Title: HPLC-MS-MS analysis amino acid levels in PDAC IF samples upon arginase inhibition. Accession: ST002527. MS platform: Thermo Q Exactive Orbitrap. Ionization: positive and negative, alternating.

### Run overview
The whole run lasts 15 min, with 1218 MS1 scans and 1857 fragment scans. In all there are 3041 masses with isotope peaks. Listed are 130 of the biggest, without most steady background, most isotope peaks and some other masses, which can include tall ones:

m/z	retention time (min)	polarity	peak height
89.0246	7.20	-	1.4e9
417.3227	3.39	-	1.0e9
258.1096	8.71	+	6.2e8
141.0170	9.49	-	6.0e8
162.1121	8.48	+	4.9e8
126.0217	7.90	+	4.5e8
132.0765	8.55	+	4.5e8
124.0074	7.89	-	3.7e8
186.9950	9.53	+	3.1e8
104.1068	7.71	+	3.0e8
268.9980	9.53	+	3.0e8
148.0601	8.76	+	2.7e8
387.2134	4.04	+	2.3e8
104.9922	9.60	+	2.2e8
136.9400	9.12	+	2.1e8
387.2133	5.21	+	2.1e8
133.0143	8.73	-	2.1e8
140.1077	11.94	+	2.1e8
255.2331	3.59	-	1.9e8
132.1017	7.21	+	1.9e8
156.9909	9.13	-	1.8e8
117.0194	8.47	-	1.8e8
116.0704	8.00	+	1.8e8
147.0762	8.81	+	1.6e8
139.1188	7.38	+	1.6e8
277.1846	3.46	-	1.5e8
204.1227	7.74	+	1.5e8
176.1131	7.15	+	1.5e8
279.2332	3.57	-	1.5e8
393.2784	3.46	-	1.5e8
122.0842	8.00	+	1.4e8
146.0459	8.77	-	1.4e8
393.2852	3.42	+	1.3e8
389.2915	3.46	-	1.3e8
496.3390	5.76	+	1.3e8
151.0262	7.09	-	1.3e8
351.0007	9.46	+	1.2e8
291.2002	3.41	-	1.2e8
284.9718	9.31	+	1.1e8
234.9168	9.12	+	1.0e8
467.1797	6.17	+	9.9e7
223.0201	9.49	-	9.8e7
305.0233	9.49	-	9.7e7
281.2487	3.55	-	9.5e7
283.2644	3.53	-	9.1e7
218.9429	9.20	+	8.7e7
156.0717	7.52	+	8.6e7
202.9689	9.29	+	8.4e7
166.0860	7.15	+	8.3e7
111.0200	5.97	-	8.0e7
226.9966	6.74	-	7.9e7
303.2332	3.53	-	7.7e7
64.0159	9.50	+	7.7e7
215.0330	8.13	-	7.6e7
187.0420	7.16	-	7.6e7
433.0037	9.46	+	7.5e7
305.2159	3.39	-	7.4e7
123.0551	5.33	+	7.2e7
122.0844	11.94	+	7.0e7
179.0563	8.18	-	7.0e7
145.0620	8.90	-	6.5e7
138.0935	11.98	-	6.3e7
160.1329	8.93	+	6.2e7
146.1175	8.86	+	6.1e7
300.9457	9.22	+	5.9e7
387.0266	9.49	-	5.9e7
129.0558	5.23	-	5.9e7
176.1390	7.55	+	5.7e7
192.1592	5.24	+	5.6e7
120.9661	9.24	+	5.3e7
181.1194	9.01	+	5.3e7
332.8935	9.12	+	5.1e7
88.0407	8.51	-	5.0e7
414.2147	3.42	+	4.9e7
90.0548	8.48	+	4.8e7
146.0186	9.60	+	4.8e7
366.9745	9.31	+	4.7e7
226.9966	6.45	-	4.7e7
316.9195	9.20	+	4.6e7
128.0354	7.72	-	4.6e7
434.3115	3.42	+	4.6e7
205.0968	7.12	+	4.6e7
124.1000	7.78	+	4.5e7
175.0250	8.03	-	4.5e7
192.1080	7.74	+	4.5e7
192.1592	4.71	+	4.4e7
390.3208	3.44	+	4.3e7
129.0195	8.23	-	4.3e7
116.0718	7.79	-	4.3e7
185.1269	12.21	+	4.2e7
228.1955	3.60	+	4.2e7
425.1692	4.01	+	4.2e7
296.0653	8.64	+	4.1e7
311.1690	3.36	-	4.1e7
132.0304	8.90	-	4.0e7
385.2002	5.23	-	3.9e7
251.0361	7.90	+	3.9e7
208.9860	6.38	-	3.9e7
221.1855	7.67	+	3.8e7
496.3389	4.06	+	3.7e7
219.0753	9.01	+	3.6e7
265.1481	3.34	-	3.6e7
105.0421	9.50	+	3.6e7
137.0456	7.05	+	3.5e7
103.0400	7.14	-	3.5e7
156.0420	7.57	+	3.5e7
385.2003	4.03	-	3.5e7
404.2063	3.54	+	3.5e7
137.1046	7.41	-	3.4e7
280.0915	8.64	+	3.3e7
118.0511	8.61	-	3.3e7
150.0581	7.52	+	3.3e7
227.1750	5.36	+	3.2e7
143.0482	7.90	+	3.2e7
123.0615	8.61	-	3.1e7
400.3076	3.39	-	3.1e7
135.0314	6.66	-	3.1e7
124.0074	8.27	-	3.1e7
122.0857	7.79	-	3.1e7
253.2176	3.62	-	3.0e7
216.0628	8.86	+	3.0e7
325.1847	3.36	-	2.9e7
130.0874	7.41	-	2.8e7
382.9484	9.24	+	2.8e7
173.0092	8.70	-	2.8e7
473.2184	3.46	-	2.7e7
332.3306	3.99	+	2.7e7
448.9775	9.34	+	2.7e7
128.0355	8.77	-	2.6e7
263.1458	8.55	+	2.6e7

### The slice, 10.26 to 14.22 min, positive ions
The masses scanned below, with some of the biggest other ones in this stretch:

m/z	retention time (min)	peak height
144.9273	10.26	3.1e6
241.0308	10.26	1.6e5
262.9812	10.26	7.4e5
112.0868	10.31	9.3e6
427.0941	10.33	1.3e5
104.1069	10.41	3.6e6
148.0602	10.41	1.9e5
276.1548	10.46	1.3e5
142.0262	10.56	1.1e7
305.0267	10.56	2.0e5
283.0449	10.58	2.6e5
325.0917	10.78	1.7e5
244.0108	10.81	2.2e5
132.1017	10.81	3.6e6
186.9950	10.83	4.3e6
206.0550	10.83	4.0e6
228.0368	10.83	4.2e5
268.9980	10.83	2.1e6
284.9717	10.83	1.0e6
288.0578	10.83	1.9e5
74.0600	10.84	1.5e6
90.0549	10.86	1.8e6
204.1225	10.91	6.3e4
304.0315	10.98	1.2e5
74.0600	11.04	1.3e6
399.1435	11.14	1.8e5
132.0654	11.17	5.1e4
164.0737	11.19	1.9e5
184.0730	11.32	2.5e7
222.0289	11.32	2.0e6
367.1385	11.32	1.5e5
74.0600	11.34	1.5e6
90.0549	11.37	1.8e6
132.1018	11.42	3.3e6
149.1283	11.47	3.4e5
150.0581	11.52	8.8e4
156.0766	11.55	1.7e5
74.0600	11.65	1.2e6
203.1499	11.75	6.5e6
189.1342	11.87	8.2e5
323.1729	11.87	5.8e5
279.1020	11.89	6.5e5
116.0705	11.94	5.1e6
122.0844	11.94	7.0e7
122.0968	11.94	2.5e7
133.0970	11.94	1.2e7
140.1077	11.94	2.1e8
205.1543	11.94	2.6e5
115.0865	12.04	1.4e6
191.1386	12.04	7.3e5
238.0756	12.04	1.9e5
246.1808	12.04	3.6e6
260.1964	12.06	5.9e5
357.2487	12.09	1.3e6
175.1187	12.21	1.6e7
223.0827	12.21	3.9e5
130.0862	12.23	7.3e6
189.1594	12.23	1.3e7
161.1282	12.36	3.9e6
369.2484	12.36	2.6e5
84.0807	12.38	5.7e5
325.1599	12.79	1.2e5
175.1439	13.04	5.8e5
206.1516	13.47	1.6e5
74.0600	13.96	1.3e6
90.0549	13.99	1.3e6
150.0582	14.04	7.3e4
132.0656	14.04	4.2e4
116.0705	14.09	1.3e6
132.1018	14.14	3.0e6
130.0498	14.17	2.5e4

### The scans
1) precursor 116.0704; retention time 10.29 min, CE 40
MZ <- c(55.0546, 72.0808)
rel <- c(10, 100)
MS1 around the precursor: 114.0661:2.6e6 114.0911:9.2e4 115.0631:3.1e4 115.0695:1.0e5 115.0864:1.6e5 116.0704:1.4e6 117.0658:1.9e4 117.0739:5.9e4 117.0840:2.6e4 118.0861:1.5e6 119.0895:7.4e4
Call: Composition C5H10NO2+; not identified further. Estimated probability 1.00.
Annotated peaks: 55.0546: C4H7+ (loss of CH3NO2) | 72.0808: C4H10N+ (loss of CO2)

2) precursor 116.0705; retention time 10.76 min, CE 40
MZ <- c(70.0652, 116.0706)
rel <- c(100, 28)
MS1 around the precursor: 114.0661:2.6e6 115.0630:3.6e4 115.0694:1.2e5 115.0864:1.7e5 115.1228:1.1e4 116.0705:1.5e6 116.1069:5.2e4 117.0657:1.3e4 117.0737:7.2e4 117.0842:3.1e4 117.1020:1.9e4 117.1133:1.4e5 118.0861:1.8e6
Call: Likely Proline, O=C(O)C1CCCN1 or a close isomer (C5H9NO2, [M+H]+). Estimated probability 0.84.
Structure candidates for C5H9NO2 [M+H]+, most likely first: Proline, O=C(O)C1CCCN1 (49%) | something else (51%)
Annotated peaks: 70.0652: C4H8N+ (loss of CH2O2) | 116.0706: C5H10NO2+ (precursor)

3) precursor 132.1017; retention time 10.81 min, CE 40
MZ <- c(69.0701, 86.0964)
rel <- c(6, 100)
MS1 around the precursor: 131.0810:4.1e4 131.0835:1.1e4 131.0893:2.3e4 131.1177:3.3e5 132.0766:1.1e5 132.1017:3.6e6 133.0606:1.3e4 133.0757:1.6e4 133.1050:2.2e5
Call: Tentatively Isoleucine, CCC(C)C(N)C(=O)O or a related isomer (C6H13NO2, [M+H]+). Estimated probability 0.53.
Structure candidates for C6H13NO2 [M+H]+, most likely first: Isoleucine, CCC(C)C(N)C(=O)O (26%) | Leucine, CC(C)CC(N)C(=O)O (9%) | Norleucine, CCCCC(N)C(=O)O (3%) | something else (62%)
Annotated peaks: 69.0701: C5H9+ (loss of CH5NO2) | 86.0964: C5H12N+ (loss of CH2O2)

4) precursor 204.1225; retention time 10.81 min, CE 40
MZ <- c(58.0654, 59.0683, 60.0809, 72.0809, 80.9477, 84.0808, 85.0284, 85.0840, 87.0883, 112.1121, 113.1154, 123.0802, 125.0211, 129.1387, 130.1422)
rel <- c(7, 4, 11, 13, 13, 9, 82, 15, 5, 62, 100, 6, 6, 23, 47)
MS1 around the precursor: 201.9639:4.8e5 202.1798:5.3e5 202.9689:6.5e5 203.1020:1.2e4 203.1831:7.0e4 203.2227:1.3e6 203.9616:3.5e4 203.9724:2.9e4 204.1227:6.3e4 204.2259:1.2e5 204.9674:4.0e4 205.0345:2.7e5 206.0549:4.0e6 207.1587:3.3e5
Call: Composition C9H18NO4+; not identified further. Much of the strong signal is not assigned to this ion. The spectrum may be mixed.

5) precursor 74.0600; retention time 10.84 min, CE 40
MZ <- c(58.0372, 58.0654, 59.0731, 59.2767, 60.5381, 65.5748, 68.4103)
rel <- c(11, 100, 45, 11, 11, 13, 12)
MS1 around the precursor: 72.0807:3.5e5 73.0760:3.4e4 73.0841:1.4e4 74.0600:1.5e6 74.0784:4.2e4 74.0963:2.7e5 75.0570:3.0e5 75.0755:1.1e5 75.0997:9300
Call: Composition C3H8NO+; not identified further. Much of the strong signal is not assigned to this ion.

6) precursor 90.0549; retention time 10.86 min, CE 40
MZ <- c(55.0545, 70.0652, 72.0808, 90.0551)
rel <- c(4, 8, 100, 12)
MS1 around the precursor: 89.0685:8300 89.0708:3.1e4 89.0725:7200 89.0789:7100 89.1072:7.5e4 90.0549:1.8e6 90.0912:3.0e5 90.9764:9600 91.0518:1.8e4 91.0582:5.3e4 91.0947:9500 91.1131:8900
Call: Composition C3H8NO2+; not identified further. Much of the strong signal is not assigned to this ion.

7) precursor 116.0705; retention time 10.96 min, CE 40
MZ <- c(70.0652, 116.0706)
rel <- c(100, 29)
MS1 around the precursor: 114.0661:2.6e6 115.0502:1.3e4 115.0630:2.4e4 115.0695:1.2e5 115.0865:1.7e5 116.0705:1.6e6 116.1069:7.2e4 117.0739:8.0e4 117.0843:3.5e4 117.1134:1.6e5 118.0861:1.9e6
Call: C5H9NO2, seen as [M+H]+; assigned to Proline, O=C(O)C1CCCN1. This scan alone may not settle the call. Estimated probability 0.90.
Structure candidates for C5H9NO2 [M+H]+, most likely first: Proline, O=C(O)C1CCCN1 (90%) | something else (10%)
Annotated peaks: 70.0652: C4H8N+ pyrrolinium (proline/pyrrolidine immonium) | 116.0706: C5H10NO2+ (precursor)

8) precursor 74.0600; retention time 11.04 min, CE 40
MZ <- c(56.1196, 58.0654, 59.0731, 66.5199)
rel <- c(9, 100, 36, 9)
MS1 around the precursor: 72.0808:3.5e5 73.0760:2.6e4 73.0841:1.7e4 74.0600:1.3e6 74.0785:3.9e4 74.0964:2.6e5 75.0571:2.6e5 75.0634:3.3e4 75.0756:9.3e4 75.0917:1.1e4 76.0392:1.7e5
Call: Composition C3H8NO+; not identified further.

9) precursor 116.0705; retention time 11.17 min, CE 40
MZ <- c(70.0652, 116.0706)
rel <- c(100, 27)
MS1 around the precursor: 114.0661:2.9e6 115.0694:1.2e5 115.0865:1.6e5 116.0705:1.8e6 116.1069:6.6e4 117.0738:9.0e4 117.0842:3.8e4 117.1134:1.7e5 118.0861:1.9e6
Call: Likely Proline, O=C(O)C1CCCN1 or a close isomer (C5H9NO2, [M+H]+). Estimated probability 0.84.
Structure candidates for C5H9NO2 [M+H]+, most likely first: Proline, O=C(O)C1CCCN1 (49%) | something else (51%)
Annotated peaks: 70.0652: C4H8N+ (loss of CH2O2) | 116.0706: C5H10NO2+ (precursor)

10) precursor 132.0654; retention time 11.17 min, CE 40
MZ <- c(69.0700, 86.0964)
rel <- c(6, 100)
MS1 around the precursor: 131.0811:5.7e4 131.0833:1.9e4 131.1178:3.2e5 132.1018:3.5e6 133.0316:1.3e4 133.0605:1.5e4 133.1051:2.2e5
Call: Composition C5H10NO3+; not identified further. This scan alone may not settle the call. Much of the strong signal is not assigned to this ion. The spectrum may be mixed.

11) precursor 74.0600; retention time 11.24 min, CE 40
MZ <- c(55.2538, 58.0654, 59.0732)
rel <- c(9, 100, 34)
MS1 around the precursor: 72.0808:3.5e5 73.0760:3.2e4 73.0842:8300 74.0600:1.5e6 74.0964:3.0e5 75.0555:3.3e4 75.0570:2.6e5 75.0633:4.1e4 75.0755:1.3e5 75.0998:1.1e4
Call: Composition C3H8NO+; not identified further.

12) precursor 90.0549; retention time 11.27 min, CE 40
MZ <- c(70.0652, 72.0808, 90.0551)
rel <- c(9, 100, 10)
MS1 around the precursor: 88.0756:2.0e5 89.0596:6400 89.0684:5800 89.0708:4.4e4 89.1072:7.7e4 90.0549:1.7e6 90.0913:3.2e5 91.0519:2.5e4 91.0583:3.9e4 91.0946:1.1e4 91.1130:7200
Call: Composition C3H8NO2+; not identified further. Much of the strong signal is not assigned to this ion.

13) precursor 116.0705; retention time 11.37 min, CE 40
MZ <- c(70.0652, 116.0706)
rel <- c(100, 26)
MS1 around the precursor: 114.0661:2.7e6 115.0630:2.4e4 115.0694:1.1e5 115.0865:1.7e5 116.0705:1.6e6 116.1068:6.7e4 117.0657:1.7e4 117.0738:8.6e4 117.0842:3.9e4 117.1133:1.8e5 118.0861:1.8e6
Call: Likely Proline, O=C(O)C1CCCN1 or a close isomer (C5H9NO2, [M+H]+). Estimated probability 0.84.
Structure candidates for C5H9NO2 [M+H]+, most likely first: Proline, O=C(O)C1CCCN1 (49%) | something else (51%)
Annotated peaks: 70.0652: C4H8N+ (loss of CH2O2) | 116.0706: C5H10NO2+ (precursor)

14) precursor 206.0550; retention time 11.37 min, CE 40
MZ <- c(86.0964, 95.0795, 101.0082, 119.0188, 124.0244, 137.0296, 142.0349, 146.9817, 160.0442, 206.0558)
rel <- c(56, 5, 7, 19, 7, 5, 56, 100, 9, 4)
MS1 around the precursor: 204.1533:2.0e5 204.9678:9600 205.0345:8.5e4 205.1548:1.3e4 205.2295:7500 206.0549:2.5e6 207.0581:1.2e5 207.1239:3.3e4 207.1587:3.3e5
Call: Tentatively Phosphocholine, C[N+](C)(C)CCOP(=O)([O-])O (C5H14NO4P, [M+Na]+). Estimated probability 0.65.
Structure candidates for C5H14NO4P [M+Na]+, most likely first: Phosphocholine, C[N+](C)(C)CCOP(=O)([O-])O (65%) | something else (35%)
Annotated peaks: 86.0964: C5H12N+ | 146.9817: C2H5NaO4P+ (loss of C3H9N) | 206.0558: C5H14NNaO4P+ (precursor)

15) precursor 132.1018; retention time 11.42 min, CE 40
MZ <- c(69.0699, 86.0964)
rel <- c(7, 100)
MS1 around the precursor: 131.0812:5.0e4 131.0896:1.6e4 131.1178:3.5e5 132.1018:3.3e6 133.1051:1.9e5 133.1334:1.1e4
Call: Tentatively Isoleucine, CCC(C)C(N)C(=O)O or a related isomer (C6H13NO2, [M+H]+). Estimated probability 0.53.
Structure candidates for C6H13NO2 [M+H]+, most likely first: Isoleucine, CCC(C)C(N)C(=O)O (26%) | Leucine, CC(C)CC(N)C(=O)O (9%) | Norleucine, CCCCC(N)C(=O)O (3%) | something else (62%)
Annotated peaks: 69.0699: C5H9+ (loss of CH5NO2) | 86.0964: C5H12N+ (loss of CH2O2)

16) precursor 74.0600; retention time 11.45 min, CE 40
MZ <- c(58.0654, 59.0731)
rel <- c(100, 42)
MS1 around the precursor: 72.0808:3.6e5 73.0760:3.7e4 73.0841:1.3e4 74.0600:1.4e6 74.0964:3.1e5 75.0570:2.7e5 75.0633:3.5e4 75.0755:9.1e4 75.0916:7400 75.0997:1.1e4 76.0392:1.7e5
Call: Composition C3H8NO+; not identified further.

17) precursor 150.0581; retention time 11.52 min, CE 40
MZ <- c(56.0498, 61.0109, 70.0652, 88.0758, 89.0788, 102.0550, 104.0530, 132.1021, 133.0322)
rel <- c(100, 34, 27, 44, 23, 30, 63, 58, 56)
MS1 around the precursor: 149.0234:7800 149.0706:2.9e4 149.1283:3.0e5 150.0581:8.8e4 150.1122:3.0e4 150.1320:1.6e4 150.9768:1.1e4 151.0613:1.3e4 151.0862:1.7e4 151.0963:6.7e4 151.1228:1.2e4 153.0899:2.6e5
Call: Likely Methionine, CSCCC(N)C(=O)O (C5H11NO2S, [M+H]+). Estimated probability 0.74.
Structure candidates for C5H11NO2S [M+H]+, most likely first: Methionine, CSCCC(N)C(=O)O (74%) | something else (26%)
Annotated peaks: 56.0498: C3H6N+ (loss of C2H6O2S) | 61.0109: C2H5S+ (loss of C3H7NO2) | 70.0652: C4H8N+ (loss of CH4O2S) | 88.0758: C4H10NO+ (loss of CH2OS) | 102.0550: C4H8NO2+ (loss of CH4S) | 104.0530: C4H10NS+ (loss of CH2O2) | 133.0322: C5H9O2S+ (loss of NH3)

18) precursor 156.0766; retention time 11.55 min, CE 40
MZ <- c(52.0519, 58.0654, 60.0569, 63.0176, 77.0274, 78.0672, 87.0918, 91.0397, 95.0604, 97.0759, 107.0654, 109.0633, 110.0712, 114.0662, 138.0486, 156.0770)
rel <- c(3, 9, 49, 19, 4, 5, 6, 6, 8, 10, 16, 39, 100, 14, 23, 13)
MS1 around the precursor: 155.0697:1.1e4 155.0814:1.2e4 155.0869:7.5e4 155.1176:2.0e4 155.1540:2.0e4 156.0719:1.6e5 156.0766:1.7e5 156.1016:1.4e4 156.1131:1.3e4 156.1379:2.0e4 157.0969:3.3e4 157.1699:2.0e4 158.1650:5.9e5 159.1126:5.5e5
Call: Likely histidine, NC(Cc1c[nH]cn1)C(=O)O (C6H9N3O2, [M+H]+). Estimated probability 0.83. The spectrum may be mixed.
Structure candidates for C6H9N3O2 [M+H]+, most likely first: histidine, NC(Cc1c[nH]cn1)C(=O)O (83%) | something else (17%)
Annotated peaks: 58.0654: C3H8N+ (loss of C3H2N2O2) | 95.0604: C5H7N2+ (loss of CH3NO2) | 97.0759: C5H9N2+ (loss of CHNO2) | 109.0633: C5H7N3+• | 110.0712: C5H8N3+ histidine immonium | 114.0662: C4H8N3O+ (loss of C2H2O) | 156.0770: C6H10N3O2+ (precursor)

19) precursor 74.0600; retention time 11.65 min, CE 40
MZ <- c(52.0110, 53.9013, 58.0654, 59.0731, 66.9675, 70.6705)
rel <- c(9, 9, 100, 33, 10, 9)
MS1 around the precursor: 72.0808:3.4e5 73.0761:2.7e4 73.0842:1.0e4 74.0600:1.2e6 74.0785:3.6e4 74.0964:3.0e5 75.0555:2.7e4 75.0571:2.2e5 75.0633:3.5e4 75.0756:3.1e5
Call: Composition C3H8NO+; not identified further. This scan alone may not settle the call.

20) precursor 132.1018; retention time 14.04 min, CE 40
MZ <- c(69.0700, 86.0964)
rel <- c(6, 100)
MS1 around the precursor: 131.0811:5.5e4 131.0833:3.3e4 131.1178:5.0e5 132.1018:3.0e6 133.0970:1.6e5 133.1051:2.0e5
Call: Likely formula C6H13NO2 ([M+H]+, ion C6H14NO2+). Estimated probability 0.78.
Structure candidates for C6H13NO2 [M+H]+, most likely first: Leucine, CC(C)CC(N)C(=O)O (36%) | Isoleucine, CCC(C)C(N)C(=O)O (7%) | something else (57%)
Annotated peaks: 69.0700: C5H9+ (loss of CH5NO2) | 86.0964: C5H12N+ (loss of CH2O2)

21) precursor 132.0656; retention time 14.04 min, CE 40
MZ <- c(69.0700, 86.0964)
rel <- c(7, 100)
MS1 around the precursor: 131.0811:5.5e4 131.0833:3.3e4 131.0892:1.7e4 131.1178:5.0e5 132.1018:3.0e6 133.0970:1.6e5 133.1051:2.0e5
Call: Composition C5H10NO3+; not identified further. This scan alone may not settle the call. Much of the strong signal is not assigned to this ion. The spectrum may be mixed.

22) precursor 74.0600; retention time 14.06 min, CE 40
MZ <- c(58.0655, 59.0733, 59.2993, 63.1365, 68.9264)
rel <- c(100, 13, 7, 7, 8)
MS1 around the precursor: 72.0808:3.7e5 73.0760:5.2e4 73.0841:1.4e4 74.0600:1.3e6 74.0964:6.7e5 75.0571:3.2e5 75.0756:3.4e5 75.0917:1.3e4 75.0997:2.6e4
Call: Composition C3H8NO+; not identified further.

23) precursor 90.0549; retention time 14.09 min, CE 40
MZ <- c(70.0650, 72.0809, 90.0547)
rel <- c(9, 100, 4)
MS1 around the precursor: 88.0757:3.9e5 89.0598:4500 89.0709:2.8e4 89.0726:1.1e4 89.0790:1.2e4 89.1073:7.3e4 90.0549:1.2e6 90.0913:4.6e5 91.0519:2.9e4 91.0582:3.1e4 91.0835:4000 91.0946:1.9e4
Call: Composition C3H8NO2+; not identified further. Much of the strong signal is not assigned to this ion.

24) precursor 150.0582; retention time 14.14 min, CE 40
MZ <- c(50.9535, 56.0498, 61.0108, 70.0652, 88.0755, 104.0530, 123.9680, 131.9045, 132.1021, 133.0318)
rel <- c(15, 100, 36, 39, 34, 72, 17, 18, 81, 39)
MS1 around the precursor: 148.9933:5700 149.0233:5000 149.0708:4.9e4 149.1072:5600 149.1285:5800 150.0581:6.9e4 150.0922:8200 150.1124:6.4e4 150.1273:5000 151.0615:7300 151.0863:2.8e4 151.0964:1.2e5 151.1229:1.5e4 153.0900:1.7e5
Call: Likely Methionine, CSCCC(N)C(=O)O (C5H11NO2S, [M+H]+). Estimated probability 0.73. The spectrum may be mixed.
Structure candidates for C5H11NO2S [M+H]+, most likely first: Methionine, CSCCC(N)C(=O)O (73%) | something else (27%)
Annotated peaks: 56.0498: C3H6N+ (loss of C2H6O2S) | 61.0108: C2H5S+ (loss of C3H7NO2) | 70.0652: C4H8N+ (loss of CH4O2S) | 88.0755: C4H10NO+ (loss of CH2OS) | 104.0530: C4H10NS+ (loss of CH2O2) | 133.0318: C5H9O2S+ (loss of NH3)

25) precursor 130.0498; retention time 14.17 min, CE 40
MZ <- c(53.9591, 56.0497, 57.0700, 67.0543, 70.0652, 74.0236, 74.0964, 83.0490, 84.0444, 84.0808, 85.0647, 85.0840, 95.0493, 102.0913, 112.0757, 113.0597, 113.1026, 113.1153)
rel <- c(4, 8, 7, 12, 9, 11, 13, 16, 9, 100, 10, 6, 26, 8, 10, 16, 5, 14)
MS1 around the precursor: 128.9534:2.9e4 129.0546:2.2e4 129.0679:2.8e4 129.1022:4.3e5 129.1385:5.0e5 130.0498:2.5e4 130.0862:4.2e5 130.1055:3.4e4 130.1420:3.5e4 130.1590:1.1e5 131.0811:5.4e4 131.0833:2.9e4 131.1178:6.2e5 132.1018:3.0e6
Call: Ion formula probably C5H8NO3+. The call may need more than this one scan. The spectrum may be mixed.

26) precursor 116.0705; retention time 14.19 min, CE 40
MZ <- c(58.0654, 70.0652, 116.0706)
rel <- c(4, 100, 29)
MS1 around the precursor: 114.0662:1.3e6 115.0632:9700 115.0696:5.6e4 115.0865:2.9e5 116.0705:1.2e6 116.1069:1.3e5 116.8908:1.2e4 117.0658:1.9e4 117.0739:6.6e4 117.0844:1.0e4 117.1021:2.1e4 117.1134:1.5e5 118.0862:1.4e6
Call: Likely Proline, O=C(O)C1CCCN1 or a close isomer (C5H9NO2, [M+H]+). Estimated probability 0.84. Likely class: Carboxylic acids and derivatives.
Structure candidates for C5H9NO2 [M+H]+, most likely first: Proline, O=C(O)C1CCCN1 (49%) | something else (51%)
Annotated peaks: 70.0652: C4H8N+ (loss of CH2O2) | 116.0706: C5H10NO2+ (precursor)

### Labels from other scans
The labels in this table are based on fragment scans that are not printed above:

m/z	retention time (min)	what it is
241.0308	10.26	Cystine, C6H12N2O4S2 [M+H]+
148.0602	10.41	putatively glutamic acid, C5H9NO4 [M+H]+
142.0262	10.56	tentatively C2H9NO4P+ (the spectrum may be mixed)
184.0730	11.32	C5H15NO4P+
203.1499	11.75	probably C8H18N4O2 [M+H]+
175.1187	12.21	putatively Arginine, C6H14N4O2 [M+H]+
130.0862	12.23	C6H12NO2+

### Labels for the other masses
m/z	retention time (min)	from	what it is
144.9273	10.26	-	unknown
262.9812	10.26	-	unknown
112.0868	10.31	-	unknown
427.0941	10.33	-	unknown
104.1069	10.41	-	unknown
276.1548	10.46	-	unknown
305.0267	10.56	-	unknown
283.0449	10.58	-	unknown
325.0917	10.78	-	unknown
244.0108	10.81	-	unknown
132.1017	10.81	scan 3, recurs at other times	tentatively Isoleucine or an isomer, C6H13NO2 [M+H]+ (perhaps background, or a peak's tail)
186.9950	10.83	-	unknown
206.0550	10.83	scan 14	tentatively Phosphocholine, C5H14NO4P [M+Na]+
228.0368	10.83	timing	probably [M+2Na-H]+ of the molecule that gives 206.0550 (tentatively Phosphocholine)
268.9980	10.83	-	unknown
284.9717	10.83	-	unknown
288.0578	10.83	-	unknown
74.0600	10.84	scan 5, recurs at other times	probably C3H8NO+ (the spectrum may be mixed) (perhaps background, or a peak's tail)
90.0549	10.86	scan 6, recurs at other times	probably C3H8NO2+ (the spectrum may be mixed) (perhaps background, or a peak's tail)
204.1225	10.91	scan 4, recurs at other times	probably C9H18NO4+ (the spectrum may be mixed) (perhaps background, or a peak's tail)
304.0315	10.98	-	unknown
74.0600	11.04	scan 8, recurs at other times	probably C3H8NO+ (perhaps background, or a peak's tail)
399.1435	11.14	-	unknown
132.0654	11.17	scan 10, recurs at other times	probably C5H10NO3+ (the spectrum may be mixed) (perhaps background, or a peak's tail)
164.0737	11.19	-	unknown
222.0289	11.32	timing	probably [M+K]+ of the molecule that gives 184.0730 (C5H14NO4P)
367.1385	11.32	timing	probably [2M+H]+ of the molecule that gives 184.0730 (C5H14NO4P)
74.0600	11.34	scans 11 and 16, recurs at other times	probably C3H8NO+ (perhaps background, or a peak's tail)
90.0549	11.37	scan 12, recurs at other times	probably C3H8NO2+ (the spectrum may be mixed) (perhaps background, or a peak's tail)
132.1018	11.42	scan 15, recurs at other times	tentatively Isoleucine or an isomer, C6H13NO2 [M+H]+ (perhaps background, or a peak's tail)
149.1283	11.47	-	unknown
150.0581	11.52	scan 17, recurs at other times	likely Methionine, C5H11NO2S [M+H]+ (perhaps background, or a peak's tail)
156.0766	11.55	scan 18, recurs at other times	likely histidine, C6H9N3O2 [M+H]+ (the spectrum may be mixed) (perhaps background, or a peak's tail)
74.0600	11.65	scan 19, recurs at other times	probably C3H8NO+ (perhaps background, or a peak's tail)
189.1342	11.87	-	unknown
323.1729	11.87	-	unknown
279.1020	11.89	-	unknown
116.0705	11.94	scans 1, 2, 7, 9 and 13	likely Proline or an isomer, C5H9NO2 [M+H]+
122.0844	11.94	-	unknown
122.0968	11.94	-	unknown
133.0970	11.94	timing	probably [M+NH4]+ of the molecule that gives 116.0705 (likely Proline or an isomer)
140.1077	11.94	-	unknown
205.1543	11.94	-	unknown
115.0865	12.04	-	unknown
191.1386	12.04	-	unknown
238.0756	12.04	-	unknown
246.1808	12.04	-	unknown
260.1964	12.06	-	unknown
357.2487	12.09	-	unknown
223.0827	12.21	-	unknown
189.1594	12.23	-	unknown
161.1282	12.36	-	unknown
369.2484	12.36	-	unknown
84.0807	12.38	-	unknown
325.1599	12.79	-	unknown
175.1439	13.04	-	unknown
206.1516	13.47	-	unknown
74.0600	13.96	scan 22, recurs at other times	probably C3H8NO+ (perhaps background, or a peak's tail)
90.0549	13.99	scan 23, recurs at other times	probably C3H8NO2+ (the spectrum may be mixed) (perhaps background, or a peak's tail)
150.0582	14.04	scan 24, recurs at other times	likely Methionine, C5H11NO2S [M+H]+ (the spectrum may be mixed) (perhaps background, or a peak's tail)
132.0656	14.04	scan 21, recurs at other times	probably C5H10NO3+ (the spectrum may be mixed) (perhaps background, or a peak's tail)
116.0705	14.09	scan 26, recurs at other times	likely Proline or an isomer, C5H9NO2 [M+H]+ (perhaps background, or a peak's tail)
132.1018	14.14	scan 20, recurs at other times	probably C6H13NO2 [M+H]+ (perhaps background, or a peak's tail)
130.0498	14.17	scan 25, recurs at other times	tentatively C5H8NO3+ (the spectrum may be mixed) (perhaps background, or a peak's tail)

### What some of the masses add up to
- At 10.83 min, 2 masses probably come from one molecule, tentatively Phosphocholine (C5H14NO4P): 206.0550 [M+Na]+ and 228.0368 [M+2Na-H]+.
- At 11.32 min, 3 masses probably come from one molecule, C5H14NO4P: 184.0730 [M+H]+, 222.0289 [M+K]+ and 367.1385 [2M+H]+.
- At 11.94 min, 2 masses probably come from one molecule, likely Proline or an isomer (C5H9NO2): 116.0705 [M+H]+ and 133.0970 [M+NH4]+.